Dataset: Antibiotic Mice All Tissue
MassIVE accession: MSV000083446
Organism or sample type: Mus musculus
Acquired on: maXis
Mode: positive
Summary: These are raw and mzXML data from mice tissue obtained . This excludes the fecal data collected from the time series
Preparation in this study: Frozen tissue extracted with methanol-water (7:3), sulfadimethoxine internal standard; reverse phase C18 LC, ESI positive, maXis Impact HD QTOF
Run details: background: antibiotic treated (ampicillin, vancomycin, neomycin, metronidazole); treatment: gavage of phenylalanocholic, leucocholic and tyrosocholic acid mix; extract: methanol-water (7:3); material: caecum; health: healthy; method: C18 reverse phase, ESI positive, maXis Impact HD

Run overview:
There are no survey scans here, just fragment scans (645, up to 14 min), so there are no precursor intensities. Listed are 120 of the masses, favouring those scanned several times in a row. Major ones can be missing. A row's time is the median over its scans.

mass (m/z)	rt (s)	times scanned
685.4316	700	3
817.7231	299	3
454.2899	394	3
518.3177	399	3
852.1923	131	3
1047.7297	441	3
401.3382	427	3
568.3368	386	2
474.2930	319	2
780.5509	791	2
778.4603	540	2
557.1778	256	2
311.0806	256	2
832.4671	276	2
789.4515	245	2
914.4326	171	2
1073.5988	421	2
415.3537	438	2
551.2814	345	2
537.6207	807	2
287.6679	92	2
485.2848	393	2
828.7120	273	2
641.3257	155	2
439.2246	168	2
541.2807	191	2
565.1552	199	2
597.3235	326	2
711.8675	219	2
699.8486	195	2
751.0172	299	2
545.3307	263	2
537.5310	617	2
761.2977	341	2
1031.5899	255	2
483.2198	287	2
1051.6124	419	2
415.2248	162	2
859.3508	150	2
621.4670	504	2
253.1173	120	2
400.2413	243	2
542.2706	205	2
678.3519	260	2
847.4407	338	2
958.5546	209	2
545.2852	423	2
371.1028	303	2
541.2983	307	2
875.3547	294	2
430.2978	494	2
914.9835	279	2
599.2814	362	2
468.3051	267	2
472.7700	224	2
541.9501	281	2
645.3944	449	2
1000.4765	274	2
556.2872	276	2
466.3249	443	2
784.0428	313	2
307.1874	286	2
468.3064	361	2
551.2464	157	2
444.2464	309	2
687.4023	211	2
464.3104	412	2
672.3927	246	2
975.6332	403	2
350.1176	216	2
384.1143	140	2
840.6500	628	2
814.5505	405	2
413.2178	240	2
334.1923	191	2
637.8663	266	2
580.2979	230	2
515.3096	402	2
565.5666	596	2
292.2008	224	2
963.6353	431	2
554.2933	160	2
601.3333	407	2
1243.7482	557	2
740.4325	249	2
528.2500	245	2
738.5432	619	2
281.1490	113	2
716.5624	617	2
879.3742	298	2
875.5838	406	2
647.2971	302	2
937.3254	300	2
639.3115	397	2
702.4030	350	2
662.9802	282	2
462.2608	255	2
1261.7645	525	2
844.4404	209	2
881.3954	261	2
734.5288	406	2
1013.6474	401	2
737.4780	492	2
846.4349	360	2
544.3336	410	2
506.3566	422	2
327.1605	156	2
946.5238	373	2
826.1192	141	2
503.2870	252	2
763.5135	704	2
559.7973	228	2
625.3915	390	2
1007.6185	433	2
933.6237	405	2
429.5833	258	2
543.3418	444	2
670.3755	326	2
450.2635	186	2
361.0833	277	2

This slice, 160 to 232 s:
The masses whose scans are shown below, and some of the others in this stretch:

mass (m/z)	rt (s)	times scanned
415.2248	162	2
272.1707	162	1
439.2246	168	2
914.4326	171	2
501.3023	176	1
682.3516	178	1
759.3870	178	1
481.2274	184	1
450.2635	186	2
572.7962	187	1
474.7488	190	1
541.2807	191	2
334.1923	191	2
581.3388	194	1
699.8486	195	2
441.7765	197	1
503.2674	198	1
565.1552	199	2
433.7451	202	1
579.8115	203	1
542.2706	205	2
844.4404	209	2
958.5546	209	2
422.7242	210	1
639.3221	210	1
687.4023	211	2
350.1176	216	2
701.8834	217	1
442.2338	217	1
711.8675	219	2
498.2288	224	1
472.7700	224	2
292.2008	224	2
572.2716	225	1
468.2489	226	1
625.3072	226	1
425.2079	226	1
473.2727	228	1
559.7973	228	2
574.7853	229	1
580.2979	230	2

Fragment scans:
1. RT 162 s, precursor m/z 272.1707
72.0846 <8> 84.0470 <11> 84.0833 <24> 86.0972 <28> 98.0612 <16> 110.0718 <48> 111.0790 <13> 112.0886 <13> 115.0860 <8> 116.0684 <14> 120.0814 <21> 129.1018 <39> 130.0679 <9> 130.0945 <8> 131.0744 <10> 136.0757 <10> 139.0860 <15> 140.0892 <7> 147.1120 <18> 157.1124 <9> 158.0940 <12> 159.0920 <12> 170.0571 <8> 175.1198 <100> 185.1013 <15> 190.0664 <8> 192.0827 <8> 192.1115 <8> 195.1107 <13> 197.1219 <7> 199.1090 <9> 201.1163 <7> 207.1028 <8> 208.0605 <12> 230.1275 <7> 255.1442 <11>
Ion formula probably C11H22N5O3+. Estimated probability 0.78.
Fragment ions: 255.1442: C11H19N4O3+ loss of NH3; 195.1107: C10H15N2O2+ loss of CH7N3O; 192.1115: C10H14N3O+; 185.1013: C7H13N4O2+ loss of C4H9NO; 147.1120: C6H15N2O2+; 139.0860: C7H11N2O+; 136.0757: C8H10NO+; 129.1018: C6H13N2O+; 115.0860: C5H11N2O+; 111.0790: C7H11O+

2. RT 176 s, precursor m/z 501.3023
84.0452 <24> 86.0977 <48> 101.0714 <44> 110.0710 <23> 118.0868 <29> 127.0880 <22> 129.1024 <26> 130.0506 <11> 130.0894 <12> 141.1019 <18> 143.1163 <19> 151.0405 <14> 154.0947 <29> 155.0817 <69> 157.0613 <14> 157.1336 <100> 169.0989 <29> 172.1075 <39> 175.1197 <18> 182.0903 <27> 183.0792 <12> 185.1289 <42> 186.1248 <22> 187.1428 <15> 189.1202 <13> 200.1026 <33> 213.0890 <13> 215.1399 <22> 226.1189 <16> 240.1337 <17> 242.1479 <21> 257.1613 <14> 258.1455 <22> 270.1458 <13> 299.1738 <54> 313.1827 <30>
Ion formula probably C22H41N6O7+. The call may need more than this one scan. Estimated probability 0.68.
Fragment ions: 242.1479: C11H20N3O3+; 240.1337: C11H18N3O3+; 215.1399: C13H17N3+•; 213.0890: C14H13O2+; 200.1026: C8H14N3O3+; 187.1428: C9H19N2O2+; 183.0792: C13H11O+; 182.0903: C8H12N3O2+; 172.1075: C7H14N3O2+; 169.0989: C13H13+; 157.1336: C8H17N2O+; 157.0613: C9H7N3+•; 155.0817: C7H11N2O2+; 143.1163: C7H15N2O+; 141.1019: C7H13N2O+; 130.0506: C8H6N2+•; 129.1024: C6H13N2O+; 118.0868: C5H12NO2+; 110.0710: C5H8N3+; 101.0714: C4H9N2O+

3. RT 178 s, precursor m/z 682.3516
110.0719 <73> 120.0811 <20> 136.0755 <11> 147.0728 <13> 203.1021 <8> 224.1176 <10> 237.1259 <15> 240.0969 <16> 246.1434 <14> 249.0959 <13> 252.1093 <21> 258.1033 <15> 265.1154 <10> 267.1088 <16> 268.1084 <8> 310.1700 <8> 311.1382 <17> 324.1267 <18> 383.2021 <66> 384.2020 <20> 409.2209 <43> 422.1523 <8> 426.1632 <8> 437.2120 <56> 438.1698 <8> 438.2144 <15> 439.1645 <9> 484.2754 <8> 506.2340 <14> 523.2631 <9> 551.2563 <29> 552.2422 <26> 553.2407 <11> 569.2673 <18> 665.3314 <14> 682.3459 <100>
Low-mass fragments fit 136.0755 C8H10NO+.

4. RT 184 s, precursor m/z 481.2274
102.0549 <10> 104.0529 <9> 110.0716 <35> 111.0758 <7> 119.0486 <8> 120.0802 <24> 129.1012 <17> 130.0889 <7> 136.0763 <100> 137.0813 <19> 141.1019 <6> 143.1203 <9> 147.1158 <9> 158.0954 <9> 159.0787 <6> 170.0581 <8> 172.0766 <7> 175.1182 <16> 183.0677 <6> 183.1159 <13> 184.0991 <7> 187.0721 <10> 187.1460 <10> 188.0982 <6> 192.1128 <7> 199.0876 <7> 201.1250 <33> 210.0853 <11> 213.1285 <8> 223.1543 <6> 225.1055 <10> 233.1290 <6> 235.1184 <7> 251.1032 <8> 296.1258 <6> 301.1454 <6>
Low-mass fragments fit 158.0954 C11H12N+, 147.1158 C11H15+, 102.0549 C4H8NO2+.

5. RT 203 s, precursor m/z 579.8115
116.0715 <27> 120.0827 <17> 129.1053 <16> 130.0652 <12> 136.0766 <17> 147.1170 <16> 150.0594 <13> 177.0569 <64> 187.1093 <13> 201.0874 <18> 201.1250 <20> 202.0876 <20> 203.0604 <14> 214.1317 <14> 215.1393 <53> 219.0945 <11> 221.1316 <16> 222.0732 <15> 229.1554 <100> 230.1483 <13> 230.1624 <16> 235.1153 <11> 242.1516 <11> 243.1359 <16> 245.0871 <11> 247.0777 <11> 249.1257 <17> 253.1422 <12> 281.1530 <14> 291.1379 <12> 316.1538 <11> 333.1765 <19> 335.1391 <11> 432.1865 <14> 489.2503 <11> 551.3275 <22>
Low-mass fragments fit 147.1170 C11H15+, 130.0652 C9H8N+.

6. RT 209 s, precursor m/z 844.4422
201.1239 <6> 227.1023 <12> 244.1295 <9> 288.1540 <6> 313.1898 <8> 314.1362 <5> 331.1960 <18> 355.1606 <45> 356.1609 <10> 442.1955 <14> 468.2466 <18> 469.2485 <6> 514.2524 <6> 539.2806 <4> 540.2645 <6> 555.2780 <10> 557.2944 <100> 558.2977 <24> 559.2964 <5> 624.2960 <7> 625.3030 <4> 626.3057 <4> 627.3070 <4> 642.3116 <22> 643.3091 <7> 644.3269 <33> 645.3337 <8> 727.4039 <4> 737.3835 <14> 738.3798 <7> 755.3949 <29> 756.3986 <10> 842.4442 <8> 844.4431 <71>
Ion formula probably C36H62N9O14+. Estimated probability 0.69.
Fragment ions: 844.4431: precursor; 738.3798: C30H56N7O14+; 313.1898: C19H25N2O2+

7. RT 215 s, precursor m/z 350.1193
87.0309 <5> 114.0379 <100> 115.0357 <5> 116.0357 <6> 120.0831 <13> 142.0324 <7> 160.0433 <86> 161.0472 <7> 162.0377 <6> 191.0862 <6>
Ion formula probably C16H20N3O4S+. A better scan would help confirm this.

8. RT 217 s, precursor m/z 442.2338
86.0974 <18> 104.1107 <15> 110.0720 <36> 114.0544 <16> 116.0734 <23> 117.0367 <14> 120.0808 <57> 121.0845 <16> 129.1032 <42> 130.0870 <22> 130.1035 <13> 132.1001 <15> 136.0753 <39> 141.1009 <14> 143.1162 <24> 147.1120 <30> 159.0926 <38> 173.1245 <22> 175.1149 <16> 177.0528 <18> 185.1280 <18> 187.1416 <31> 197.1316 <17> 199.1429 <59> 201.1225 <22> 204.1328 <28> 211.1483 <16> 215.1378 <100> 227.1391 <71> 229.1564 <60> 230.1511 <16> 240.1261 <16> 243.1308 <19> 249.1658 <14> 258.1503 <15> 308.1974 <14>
Formula candidates: C24H32N3O5+, score 0.23. Low-mass fragments fit 114.0544 C5H8NO2+.

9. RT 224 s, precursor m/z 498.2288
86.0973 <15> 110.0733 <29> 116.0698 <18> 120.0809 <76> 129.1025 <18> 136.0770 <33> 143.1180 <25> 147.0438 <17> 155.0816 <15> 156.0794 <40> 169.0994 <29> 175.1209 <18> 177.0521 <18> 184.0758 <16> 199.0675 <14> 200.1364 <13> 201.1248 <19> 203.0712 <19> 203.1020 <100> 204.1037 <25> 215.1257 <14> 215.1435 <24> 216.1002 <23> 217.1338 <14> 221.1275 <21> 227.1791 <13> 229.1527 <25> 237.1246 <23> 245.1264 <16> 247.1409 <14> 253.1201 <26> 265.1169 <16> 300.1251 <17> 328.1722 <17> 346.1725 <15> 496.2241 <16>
Low-mass fragments fit 156.0794 C11H10N+, 143.1180 C7H15N2O+, 129.1025 C6H13N2O+, 116.0698 C5H10NO2+.

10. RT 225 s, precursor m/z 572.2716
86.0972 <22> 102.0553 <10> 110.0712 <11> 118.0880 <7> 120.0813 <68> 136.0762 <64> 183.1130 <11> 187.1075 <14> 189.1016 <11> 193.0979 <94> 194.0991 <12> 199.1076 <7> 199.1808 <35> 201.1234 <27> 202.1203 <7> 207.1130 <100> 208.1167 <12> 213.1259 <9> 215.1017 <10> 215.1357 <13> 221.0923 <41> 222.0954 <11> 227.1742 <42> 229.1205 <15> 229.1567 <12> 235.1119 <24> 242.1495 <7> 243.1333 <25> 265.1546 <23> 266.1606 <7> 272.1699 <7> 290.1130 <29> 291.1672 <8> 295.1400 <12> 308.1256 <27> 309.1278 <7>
Low-mass fragments fit 102.0553 C4H8NO2+.

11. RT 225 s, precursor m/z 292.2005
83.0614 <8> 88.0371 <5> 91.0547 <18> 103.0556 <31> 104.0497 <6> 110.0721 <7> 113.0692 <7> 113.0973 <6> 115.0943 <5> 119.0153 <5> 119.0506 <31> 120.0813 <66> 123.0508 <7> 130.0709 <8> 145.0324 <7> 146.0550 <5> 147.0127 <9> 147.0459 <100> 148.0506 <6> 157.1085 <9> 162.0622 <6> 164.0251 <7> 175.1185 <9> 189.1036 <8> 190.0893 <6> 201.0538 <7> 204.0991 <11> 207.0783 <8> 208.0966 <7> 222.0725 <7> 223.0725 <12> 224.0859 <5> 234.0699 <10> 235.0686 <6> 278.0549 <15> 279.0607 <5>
The ion is C16H26N3O2+. A better scan would help confirm this.

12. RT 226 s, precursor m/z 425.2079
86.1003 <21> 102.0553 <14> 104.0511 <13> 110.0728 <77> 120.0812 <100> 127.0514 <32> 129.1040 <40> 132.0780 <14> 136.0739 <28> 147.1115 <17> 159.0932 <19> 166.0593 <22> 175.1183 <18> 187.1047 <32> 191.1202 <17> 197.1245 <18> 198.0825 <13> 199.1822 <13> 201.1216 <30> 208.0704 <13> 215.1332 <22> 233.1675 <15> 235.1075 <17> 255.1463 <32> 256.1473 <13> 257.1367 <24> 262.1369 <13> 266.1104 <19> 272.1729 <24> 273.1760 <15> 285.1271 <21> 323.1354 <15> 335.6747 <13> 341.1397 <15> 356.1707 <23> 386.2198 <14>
Low-mass fragments fit 147.1115 C6H15N2O2+, 102.0553 C4H8NO2+.

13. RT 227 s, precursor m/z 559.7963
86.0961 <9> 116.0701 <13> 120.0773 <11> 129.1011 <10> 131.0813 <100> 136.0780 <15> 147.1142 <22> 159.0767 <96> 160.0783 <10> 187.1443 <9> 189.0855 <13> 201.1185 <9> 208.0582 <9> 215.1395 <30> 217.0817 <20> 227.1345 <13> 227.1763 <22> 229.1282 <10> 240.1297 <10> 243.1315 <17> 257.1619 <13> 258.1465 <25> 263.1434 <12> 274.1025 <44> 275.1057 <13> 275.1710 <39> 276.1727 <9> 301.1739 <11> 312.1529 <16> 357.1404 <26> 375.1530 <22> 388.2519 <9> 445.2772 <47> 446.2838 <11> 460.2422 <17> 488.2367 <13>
Low-mass fragments fit 116.0701 C5H10NO2+, 86.0961 C5H12N+.

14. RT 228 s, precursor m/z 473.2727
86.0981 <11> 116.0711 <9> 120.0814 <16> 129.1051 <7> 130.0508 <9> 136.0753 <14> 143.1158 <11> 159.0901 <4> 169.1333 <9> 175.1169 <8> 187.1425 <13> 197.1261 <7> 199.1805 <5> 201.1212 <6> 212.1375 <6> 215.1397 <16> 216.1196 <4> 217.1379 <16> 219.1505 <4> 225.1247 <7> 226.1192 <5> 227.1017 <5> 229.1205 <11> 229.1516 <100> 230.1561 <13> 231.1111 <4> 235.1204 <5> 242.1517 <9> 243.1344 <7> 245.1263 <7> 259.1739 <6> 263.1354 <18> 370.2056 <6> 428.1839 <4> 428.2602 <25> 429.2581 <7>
Low-mass fragments fit 169.1333 C9H17N2O+, 116.0711 C5H10NO2+.

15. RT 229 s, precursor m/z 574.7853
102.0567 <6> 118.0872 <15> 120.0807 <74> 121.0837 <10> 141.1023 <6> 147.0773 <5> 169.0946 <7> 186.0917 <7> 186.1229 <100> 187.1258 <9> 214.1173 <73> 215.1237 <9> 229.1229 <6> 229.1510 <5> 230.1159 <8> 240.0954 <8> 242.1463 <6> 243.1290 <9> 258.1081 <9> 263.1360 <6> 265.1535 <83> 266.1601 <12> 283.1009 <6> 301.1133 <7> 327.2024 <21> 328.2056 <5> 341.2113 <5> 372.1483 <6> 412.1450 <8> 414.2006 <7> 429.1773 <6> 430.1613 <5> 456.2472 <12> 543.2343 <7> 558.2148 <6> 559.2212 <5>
Low-mass fragments fit 141.1023 C7H13N2O+.

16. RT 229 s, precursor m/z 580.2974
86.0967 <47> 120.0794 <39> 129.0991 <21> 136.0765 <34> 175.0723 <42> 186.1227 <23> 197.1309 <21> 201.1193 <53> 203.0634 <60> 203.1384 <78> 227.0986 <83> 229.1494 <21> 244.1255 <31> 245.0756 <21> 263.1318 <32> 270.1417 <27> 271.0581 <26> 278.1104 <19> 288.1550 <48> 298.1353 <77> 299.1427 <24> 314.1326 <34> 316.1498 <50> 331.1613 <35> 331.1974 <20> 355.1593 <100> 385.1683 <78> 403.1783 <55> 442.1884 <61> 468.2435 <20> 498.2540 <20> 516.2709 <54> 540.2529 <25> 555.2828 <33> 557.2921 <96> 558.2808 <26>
Low-mass fragments fit 86.0967 C5H12N+.

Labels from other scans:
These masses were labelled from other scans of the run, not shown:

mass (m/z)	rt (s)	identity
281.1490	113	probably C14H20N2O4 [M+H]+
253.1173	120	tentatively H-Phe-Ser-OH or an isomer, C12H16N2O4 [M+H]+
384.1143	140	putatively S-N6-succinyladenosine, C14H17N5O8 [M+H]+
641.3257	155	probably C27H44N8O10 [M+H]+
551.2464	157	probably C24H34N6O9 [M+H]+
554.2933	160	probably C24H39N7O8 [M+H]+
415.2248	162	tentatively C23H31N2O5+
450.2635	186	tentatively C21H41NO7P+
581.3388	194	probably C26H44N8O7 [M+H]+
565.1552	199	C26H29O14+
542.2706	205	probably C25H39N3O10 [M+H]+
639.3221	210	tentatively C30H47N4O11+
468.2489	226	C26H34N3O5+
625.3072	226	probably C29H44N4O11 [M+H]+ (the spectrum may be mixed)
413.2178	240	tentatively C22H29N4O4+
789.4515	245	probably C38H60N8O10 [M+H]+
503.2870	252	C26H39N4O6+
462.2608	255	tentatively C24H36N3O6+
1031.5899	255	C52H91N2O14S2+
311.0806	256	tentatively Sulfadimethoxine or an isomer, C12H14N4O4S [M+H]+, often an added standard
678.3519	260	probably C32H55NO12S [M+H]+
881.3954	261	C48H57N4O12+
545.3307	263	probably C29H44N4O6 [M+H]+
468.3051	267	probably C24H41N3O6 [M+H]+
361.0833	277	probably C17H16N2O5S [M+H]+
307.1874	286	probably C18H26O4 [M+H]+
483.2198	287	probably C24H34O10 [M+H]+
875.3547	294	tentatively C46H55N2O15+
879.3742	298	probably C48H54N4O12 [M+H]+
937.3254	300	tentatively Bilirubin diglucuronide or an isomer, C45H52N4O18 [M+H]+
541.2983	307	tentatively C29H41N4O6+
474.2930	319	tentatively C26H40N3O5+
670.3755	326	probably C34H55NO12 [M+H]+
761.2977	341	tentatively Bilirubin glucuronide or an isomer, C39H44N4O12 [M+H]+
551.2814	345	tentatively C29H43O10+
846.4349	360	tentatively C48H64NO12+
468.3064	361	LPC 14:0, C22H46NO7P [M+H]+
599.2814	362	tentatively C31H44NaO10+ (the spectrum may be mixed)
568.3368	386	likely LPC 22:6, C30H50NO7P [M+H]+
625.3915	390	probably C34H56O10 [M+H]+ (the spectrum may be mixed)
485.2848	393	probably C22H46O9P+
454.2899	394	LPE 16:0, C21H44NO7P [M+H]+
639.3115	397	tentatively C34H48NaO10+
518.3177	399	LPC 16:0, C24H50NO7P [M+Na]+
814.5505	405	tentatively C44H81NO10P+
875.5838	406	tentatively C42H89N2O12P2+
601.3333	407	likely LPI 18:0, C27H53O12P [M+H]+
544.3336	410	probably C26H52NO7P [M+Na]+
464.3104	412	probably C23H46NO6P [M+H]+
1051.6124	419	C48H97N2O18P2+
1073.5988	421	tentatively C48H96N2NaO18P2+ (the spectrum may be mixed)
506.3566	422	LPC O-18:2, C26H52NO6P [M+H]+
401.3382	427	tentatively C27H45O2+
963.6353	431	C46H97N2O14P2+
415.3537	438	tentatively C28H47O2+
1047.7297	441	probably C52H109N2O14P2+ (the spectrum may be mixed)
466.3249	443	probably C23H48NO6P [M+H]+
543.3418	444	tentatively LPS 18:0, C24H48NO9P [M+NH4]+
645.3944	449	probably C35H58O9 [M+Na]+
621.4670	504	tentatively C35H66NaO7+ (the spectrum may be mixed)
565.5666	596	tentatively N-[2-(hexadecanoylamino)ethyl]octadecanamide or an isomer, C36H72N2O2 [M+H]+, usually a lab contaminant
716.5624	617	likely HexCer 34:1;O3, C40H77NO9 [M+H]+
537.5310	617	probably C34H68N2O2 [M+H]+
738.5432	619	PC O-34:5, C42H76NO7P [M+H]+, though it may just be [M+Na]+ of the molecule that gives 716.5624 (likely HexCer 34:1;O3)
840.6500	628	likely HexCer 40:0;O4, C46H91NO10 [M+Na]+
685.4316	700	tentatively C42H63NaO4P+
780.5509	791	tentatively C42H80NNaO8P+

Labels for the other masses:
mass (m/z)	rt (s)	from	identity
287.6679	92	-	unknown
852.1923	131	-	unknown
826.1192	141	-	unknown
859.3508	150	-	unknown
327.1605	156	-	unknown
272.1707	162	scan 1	tentatively C11H22N5O3+
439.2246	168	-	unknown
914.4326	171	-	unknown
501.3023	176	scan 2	tentatively C22H41N6O7+
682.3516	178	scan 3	unknown
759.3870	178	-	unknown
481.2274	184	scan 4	unknown
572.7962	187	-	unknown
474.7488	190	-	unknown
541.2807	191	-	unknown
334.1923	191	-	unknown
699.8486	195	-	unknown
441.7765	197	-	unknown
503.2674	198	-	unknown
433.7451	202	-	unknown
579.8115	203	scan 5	unknown
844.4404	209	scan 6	tentatively C36H62N9O14+
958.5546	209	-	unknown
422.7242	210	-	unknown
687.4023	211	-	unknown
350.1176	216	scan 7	tentatively C16H20N3O4S+
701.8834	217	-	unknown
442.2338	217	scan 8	unknown
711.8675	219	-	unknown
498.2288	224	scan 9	unknown
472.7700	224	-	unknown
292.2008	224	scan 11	probably C16H26N3O2+
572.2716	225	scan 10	unknown
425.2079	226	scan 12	unknown
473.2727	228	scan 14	unknown
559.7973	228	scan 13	unknown
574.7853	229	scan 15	unknown
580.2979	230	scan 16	unknown
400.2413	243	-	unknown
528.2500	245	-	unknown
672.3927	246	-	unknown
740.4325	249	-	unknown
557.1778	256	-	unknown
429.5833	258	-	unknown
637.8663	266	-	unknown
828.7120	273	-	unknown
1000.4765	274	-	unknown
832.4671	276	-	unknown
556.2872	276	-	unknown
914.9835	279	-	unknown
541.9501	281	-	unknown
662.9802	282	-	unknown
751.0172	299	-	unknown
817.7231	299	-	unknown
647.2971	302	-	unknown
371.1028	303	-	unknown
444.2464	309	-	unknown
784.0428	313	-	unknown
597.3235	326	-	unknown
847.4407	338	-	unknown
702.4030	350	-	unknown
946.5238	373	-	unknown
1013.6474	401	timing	probably [2M+Na]+ of the molecule that gives 518.3177 (LPC 16:0)
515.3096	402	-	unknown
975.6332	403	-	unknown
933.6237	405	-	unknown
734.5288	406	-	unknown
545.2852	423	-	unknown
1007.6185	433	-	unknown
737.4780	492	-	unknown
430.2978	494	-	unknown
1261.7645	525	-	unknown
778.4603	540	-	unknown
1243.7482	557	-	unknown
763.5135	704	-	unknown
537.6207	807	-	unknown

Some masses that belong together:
- At 399 s, 2 masses probably come from one molecule, LPC 16:0 (C24H50NO7P): 518.3177 [M+Na]+ and 1013.6474 [2M+Na]+.